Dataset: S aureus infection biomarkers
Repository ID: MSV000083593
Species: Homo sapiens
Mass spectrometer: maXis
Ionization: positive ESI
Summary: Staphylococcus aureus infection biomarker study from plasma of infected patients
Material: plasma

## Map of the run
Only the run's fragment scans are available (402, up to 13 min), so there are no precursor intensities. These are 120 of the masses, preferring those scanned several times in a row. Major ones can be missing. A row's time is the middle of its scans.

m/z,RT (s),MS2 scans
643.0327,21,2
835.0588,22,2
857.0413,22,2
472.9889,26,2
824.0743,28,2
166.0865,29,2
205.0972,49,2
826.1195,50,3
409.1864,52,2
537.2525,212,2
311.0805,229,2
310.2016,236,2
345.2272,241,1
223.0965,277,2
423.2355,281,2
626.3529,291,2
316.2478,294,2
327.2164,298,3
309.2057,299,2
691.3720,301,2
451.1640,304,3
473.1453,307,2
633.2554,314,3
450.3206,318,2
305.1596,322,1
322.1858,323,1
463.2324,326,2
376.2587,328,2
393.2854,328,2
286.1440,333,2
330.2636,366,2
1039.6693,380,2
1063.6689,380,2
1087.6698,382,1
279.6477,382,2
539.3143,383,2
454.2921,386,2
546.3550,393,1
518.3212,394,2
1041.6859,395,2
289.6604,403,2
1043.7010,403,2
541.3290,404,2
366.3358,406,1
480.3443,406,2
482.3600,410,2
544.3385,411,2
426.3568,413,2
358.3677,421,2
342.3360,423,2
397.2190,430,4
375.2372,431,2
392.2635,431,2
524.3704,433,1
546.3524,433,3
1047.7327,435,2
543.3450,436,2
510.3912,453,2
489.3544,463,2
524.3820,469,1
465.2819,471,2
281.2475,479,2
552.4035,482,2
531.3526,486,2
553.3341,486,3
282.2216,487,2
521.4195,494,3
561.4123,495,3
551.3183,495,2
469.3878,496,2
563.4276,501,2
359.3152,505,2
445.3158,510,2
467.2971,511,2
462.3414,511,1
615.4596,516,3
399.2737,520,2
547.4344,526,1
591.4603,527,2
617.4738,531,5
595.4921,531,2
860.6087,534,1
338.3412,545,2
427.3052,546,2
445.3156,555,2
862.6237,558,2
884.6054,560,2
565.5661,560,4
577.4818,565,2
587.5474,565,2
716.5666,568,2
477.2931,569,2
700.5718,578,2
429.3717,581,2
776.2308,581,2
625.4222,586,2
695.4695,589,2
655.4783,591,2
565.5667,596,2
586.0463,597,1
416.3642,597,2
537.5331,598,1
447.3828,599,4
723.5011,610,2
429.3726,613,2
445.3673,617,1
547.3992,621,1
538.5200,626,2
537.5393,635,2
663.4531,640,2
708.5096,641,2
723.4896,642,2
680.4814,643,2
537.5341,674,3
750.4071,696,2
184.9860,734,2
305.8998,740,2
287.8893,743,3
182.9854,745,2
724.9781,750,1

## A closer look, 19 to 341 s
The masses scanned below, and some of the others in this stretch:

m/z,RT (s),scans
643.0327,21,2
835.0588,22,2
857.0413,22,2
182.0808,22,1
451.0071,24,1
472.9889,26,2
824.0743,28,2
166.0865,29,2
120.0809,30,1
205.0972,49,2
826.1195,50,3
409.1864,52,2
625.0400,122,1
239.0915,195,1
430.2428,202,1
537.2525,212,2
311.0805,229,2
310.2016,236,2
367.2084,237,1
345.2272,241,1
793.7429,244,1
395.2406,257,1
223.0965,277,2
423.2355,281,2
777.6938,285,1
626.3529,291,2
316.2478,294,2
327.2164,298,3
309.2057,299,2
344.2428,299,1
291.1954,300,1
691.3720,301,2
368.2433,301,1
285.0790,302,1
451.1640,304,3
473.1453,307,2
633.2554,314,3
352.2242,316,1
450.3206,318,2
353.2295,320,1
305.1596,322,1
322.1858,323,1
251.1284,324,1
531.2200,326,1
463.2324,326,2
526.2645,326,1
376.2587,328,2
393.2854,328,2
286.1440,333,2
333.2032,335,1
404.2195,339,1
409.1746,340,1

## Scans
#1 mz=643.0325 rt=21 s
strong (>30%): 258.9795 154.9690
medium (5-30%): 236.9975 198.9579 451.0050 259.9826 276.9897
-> Likely inorganic or metal-containing ion.

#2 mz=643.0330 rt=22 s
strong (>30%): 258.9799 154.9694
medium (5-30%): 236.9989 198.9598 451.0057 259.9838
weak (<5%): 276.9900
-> Likely inorganic or metal-containing ion.

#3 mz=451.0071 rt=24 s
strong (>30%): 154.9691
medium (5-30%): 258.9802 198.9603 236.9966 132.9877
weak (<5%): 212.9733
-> Likely inorganic or metal-containing ion.

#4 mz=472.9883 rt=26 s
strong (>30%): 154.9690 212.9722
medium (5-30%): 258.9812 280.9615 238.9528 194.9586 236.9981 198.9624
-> Likely inorganic or metal-containing ion.

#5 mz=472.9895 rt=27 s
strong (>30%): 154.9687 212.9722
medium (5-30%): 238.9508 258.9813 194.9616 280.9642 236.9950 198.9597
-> Likely inorganic or metal-containing ion.

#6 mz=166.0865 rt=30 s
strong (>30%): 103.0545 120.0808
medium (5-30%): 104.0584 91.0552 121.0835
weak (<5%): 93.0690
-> Tentatively Phenylalanine, NC(Cc1ccccc1)C(=O)O (C9H11NO2, [M+H]+).
Peak formulas, by exact mass:
- 120.0808 C8H10N+ loss of CH2O2
- 103.0545 C8H7+ loss of CH5NO2
- 91.0552 C7H7+ loss of C2H5NO2
Candidates for C9H11NO2 [M+H]+, with the chance of each:
- Phenylalanine, NC(Cc1ccccc1)C(=O)O: 0.68
- not listed: 0.32

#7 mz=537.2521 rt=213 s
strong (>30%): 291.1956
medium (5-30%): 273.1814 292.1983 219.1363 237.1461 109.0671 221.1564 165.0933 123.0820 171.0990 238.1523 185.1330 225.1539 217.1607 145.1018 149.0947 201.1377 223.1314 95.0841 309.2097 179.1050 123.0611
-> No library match. Formula: undetermined. Small ions: 145.1018 C11H13+.

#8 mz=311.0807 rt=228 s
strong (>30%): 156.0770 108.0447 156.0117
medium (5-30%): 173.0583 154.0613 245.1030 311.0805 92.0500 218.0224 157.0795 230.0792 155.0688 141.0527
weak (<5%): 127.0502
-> [M+H]+ of C12H14N4O4S, probably Sulfadimethoxine, COc1cc(NS(=O)(=O)c2ccc(N)cc2)nc(OC)n1.
Peak formulas, by exact mass:
- 311.0805 C12H15N4O4S+ precursor
- 245.1030 C12H13N4O2+ loss of H2O2S
- 218.0224 C6H8N3O4S+ (*S(=O)(=O)Nc1cc(OC)nc(OC)n1)
- 173.0583 C9H7N3O+•
- 156.0770 C6H10N3O2+ (*Nc1cc(OC)nc(OC)n1)
- 156.0117 C6H6NO2S+ (*S(=O)(=O)c1ccc(N)cc1)
- 154.0613 C6H8N3O2+ (*Nc1cc(OC)nc(OC)n1)
- 127.0502 C5H7N2O2+
- 108.0447 C6H6NO+
- 92.0500 C6H6N+ (*c1ccc(N)cc1)
Candidates for C12H14N4O4S [M+H]+, with the chance of each:
- Sulfadimethoxine, COc1cc(NS(=O)(=O)c2ccc(N)cc2)nc(OC)n1: 0.78
- sulphamoprine, COc1cc(OC)nc(NS(=O)(=O)c2ccc(N)cc2)n1: 0.09
- Sulfadoxine, COc1ncnc(NS(=O)(=O)c2ccc(N)cc2)c1OC: 0.05
- not listed: 0.08

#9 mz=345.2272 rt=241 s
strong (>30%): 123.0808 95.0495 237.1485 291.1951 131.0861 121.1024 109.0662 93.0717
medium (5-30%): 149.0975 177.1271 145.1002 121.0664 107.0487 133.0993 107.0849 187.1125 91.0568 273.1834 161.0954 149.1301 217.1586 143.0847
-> Best ion formula, uncertain: C18H33O6+.

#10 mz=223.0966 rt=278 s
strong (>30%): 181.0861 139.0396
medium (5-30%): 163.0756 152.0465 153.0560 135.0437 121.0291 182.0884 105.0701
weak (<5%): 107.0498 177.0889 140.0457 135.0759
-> Ion formula C12H15O4+; adduct and structure open.
Peak formulas, by exact mass:
- 181.0861 C10H13O3+ loss of C2H2O
- 163.0756 C10H11O2+ loss of C2H4O2
- 152.0465 C8H8O3+•
- 139.0396 C7H7O3+ loss of C5H8O
- 135.0437 C8H7O2+ loss of C4H8O2
- 121.0291 C7H5O2+
- 107.0498 C7H7O+
- 105.0701 C8H9+

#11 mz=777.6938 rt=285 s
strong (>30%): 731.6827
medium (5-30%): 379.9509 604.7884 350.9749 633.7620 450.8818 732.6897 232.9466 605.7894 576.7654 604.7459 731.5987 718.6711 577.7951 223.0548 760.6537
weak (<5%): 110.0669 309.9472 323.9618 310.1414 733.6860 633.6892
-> Ion formula C47H94NaO6+; adduct and structure open.

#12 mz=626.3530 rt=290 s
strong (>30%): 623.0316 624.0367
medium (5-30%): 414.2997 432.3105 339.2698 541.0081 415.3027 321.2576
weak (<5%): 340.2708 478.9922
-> C32H52NO11+; most likely C32H51NO11 as [M+H]+. No structure assigned. Some main peaks are unassigned, so the spectrum may be mixed.

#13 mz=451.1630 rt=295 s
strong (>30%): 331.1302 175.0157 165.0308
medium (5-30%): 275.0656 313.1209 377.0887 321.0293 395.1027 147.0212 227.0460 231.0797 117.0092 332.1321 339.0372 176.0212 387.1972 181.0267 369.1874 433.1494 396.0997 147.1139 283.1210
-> Best ion formula, uncertain: C19H33O8P2+.
Peak formulas, by exact mass:
- 395.1027 C15H25O8P2+ loss of C4H8
- 321.0293 C11H15O7P2+
- 313.1209 C15H22O5P+
- 181.0267 C5H10O5P+
- 175.0157 C6H8O4P+
- 165.0308 C5H10O4P+
- 147.0212 C5H8O3P+

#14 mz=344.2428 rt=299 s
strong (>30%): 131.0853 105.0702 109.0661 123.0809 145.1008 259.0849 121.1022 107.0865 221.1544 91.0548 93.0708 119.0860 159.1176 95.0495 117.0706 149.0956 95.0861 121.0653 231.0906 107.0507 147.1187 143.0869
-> Best ion formula, uncertain: C18H34NO5+.
Peak formulas, by exact mass:
- 159.1176 C12H15+
- 149.0956 C10H13O+
- 145.1008 C11H13+
- 131.0853 C10H11+
- 123.0809 C8H11O+
- 121.1022 C9H13+
- 121.0653 C8H9O+
- 119.0860 C9H11+
- 117.0706 C9H9+
- 107.0865 C8H11+
- 105.0702 C8H9+
- 95.0861 C7H11+
- 95.0495 C6H7O+
- 93.0708 C7H9+
- 91.0548 C7H7+

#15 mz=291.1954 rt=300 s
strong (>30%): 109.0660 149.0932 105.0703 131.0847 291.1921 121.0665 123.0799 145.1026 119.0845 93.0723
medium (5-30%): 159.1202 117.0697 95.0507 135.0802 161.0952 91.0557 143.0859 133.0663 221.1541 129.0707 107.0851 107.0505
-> Ion formula C18H27O3+; adduct and structure open. This ion alone may not settle the call.

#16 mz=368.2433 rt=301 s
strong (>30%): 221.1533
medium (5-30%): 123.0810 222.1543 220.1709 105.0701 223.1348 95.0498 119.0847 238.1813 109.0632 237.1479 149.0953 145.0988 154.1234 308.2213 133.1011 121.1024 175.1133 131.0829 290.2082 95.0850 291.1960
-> Best ion formula, uncertain: C20H34NO5+. This ion alone may not settle the call.
Peak formulas, by exact mass:
- 308.2213 C18H30NO3+ loss of C2H4O2
- 291.1960 C18H27O3+ loss of C2H7NO2
- 238.1813 C14H24NO2+
- 221.1533 C14H21O2+
- 220.1709 C14H22NO+
- 154.1234 C9H16NO+
- 133.1011 C10H13+
- 123.0810 C8H11O+
- 121.1024 C9H13+
- 105.0701 C8H9+
- 95.0850 C7H11+
- 95.0498 C6H7O+

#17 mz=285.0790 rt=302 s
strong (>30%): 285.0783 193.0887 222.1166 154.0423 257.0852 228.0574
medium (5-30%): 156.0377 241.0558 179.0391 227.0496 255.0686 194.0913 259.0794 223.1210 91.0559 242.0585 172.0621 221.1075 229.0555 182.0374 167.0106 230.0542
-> C16H14ClN2O+; most likely C16H13ClN2O as [M+H]+. No structure assigned.
Peak formulas, by exact mass:
- 285.0783 C16H14ClN2O+ precursor
- 257.0852 C15H14ClN2+ loss of CO
- 255.0686 C15H12ClN2+ loss of CH2O
- 228.0574 C14H11ClN+ loss of C2H3NO
- 227.0496 C14H10ClN+•
- 221.1075 C15H13N2+ loss of CHClO
- 193.0887 C14H11N+•
- 182.0374 C9H9ClNO+
- 154.0423 C8H9ClN+

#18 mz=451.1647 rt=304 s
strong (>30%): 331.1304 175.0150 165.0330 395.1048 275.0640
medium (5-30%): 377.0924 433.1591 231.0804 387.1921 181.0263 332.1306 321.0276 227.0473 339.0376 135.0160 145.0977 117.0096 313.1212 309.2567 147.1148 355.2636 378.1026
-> Best ion formula, uncertain: C19H33O8P2+.

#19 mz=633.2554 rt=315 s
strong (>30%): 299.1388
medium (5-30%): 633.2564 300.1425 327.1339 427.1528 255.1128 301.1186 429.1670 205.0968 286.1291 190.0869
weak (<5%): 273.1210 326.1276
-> Best ion formula, uncertain: C33H37N4O9+.
Peak formulas, by exact mass:
- 633.2564 C33H37N4O9+ precursor
- 429.1670 C22H25N2O7+
- 427.1528 C25H21N3O4+•
- 327.1339 C18H19N2O4+
- 301.1186 C16H17N2O4+
- 299.1388 C17H19N2O3+
- 286.1291 C13H20NO6+
- 255.1128 C15H15N2O2+
- 205.0968 C11H13N2O2+
- 190.0869 C11H12NO2+

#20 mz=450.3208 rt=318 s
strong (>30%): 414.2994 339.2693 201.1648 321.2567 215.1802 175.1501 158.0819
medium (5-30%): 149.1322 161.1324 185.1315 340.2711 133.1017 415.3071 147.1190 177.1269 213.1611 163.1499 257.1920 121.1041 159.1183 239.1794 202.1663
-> [M+H]+ of C26H43NO5, probably Glycoursodeoxycholic acid, CC(CCC(=O)NCC(=O)O)C1CCC2C3C(O)CC4CC(O)CCC4(C)C3CCC12C.
Peak formulas, by exact mass:
- 414.2994 C26H40NO3+ loss of 2 H2O
- 339.2693 C24H35O+
- 239.1794 C18H23+
- 215.1802 C16H23+
- 201.1648 C15H21+
- 177.1269 C12H17O+
- 161.1324 C12H17+
- 158.0819 C7H12NO3+ (*C(C)CCC(=O)NCC(=O)O)
- 149.1322 C11H17+
- 133.1017 C10H13+
Candidates for C26H43NO5 [M+H]+, with the chance of each:
- Glycoursodeoxycholic acid, CC(CCC(=O)NCC(=O)O)C1CCC2C3C(O)CC4CC(O)CCC4(C)C3CCC12C: 0.83
- glycodeoxycholic acid, CC(CCC(=O)NCC(=O)O)C1CCC2C3CCC4CC(O)CCC4(C)C3CC(O)C12C: 0.03
- not listed: 0.14

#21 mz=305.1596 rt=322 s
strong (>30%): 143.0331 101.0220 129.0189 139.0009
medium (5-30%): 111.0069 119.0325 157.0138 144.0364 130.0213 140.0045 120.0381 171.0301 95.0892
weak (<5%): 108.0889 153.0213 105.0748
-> Best ion formula, uncertain: C14H25O7+. This ion alone may not settle the call.

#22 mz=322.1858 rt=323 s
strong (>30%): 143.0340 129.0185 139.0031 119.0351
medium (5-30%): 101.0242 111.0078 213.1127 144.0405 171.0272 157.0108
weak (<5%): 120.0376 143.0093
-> C14H28NO7+; most likely C14H24O7 as [M+NH4]+. No structure assigned. Likely class: Carboxylic acids and derivatives.
Peak formulas, by exact mass:
- 213.1127 C11H17O4+
- 143.0340 C6H7O4+
- 129.0185 C5H5O4+
- 119.0351 C4H7O4+
- 111.0078 C5H3O3+
- 101.0242 C4H5O3+

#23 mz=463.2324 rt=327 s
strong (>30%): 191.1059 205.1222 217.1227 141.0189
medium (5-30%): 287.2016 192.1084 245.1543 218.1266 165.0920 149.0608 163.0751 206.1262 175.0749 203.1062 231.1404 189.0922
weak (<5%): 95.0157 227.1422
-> Ion formula C25H35O8+; adduct and structure open.
Peak formulas, by exact mass:
- 287.2016 C19H27O2+
- 245.1543 C16H21O2+
- 217.1227 C14H17O2+
- 205.1222 C13H17O2+
- 203.1062 C13H15O2+
- 189.0922 C12H13O2+
- 175.0749 C11H11O2+
- 165.0920 C10H13O2+
- 163.0751 C10H11O2+
- 149.0608 C9H9O2+
- 141.0189 C6H5O4+

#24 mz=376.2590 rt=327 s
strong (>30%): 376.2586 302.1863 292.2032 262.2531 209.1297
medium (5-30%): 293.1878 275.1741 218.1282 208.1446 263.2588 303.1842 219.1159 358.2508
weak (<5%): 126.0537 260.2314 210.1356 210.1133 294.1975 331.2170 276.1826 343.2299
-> Tentatively CC(C)(C)C(=O)Nc1cc(NC(=O)C(C)(C)C)cc(NC(=O)C(C)(C)C)c1 (C21H33N3O3, [M+H]+).
Peak formulas, by exact mass:
- 376.2586 C21H34N3O3+ precursor
- 358.2508 C21H32N3O2+ loss of H2O
- 303.1842 C18H25NO3+•
- 302.1863 C17H24N3O2+ loss of C4H10O
- 294.1975 C19H24N3+
- 292.2032 C16H26N3O2+ loss of C5H8O
- 262.2531 C18H32N+
- 210.1133 C11H16NO3+
- 209.1297 C11H17N2O2+
- 208.1446 C11H18N3O+
Candidates for C21H33N3O3 [M+H]+, with the chance of each:
- CC(C)(C)C(=O)Nc1cc(NC(=O)C(C)(C)C)cc(NC(=O)C(C)(C)C)c1: 0.68
- not listed: 0.32

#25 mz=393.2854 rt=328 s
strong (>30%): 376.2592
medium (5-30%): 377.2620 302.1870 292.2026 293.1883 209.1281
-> Elutes with scan 24, and the two masses fit one molecule, C21H33N3O3, as [M+H]+ there and [M+NH4]+ here. Tentatively CC(C)(C)C(=O)Nc1cc(NC(=O)C(C)(C)C)cc(NC(=O)C(C)(C)C)c1 (C21H33N3O3, [M+NH4]+). Likely class: Benzene and substituted derivatives.
Peak formulas, by exact mass:
- 376.2592 C21H34N3O3+ loss of NH3
- 302.1870 C19H26O3+•
- 292.2026 C16H26N3O2+
- 209.1281 C11H17N2O2+
Candidates for C21H33N3O3 [M+NH4]+, with the chance of each:
- CC(C)(C)C(=O)Nc1cc(NC(=O)C(C)(C)C)cc(NC(=O)C(C)(C)C)c1: 0.67
- N-[3,5-bis(2-methylbutanoylamino)phenyl]-2-methylbutanamide, CCC(C)C(=O)Nc1cc(NC(=O)C(C)CC)cc(NC(=O)C(C)CC)c1: 0.05
- not listed: 0.28

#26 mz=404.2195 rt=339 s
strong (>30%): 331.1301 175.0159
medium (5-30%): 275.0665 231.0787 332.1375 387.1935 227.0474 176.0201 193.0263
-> Likely metal adduct ion.

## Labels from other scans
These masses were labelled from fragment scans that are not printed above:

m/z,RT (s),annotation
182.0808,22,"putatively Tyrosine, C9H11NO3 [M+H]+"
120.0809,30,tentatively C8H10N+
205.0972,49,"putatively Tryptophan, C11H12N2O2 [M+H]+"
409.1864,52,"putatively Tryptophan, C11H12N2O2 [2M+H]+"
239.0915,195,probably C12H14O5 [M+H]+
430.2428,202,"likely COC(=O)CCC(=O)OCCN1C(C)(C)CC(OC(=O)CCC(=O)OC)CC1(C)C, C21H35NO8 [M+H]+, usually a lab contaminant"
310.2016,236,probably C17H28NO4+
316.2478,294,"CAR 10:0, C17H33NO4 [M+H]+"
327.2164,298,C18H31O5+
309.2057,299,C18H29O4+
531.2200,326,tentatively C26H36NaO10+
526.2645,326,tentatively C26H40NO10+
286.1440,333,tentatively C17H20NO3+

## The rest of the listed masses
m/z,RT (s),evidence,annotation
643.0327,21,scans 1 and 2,probably an inorganic or metal-containing ion
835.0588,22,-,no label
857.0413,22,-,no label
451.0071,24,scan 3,probably an inorganic or metal-containing ion
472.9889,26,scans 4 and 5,probably an inorganic or metal-containing ion
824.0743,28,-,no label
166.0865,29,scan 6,"tentatively Phenylalanine, C9H11NO2 [M+H]+"
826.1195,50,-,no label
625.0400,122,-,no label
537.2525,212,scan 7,no label
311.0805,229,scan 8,"likely Sulfadimethoxine, C12H14N4O4S [M+H]+, often an added standard"
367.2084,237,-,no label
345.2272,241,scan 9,tentatively C18H33O6+
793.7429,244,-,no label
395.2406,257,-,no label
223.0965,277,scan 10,C12H15O4+
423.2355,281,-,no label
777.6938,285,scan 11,probably C47H94NaO6+
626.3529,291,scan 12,probably C32H51NO11 [M+H]+ (the spectrum may be mixed)
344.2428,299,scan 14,tentatively C18H34NO5+
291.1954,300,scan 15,probably C18H27O3+
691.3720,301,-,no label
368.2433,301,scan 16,tentatively C20H34NO5+
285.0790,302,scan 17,probably C16H13ClN2O [M+H]+
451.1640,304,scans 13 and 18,tentatively C19H33O8P2+
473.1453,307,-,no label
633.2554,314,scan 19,tentatively C33H37N4O9+
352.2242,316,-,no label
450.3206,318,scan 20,"likely Glycoursodeoxycholic acid, C26H43NO5 [M+H]+"
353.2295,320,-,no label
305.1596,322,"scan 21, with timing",probably [M+H]+ of the molecule that gives 322.1858 (C14H24O7)
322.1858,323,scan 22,probably C14H24O7 [M+NH4]+
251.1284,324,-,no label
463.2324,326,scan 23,C25H35O8+
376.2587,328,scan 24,"tentatively CC(C)(C)C(=O)Nc1cc(NC(=O)C(C)(C)C)cc(NC(=O)C(C)(C)C)c1, C21H33N3O3 [M+H]+, usually a lab contaminant"
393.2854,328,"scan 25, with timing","probably [M+NH4]+ of the molecule that gives 376.2587 (C21H33N3O3), usually a lab contaminant"
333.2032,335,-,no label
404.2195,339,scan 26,probably a metal adduct ion
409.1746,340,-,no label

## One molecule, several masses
- At 323 s, 2 masses probably come from one molecule, C14H24O7: 322.1858 [M+NH4]+ and 305.1596 [M+H]+.
- At 328 s, 2 masses probably come from one molecule, tentatively CC(C)(C)C(=O)Nc1cc(NC(=O)C(C)(C)C)cc(NC(=O)C(C)(C)C)c1 (C21H33N3O3), usually a lab contaminant: 376.2587 [M+H]+ and 393.2854 [M+NH4]+.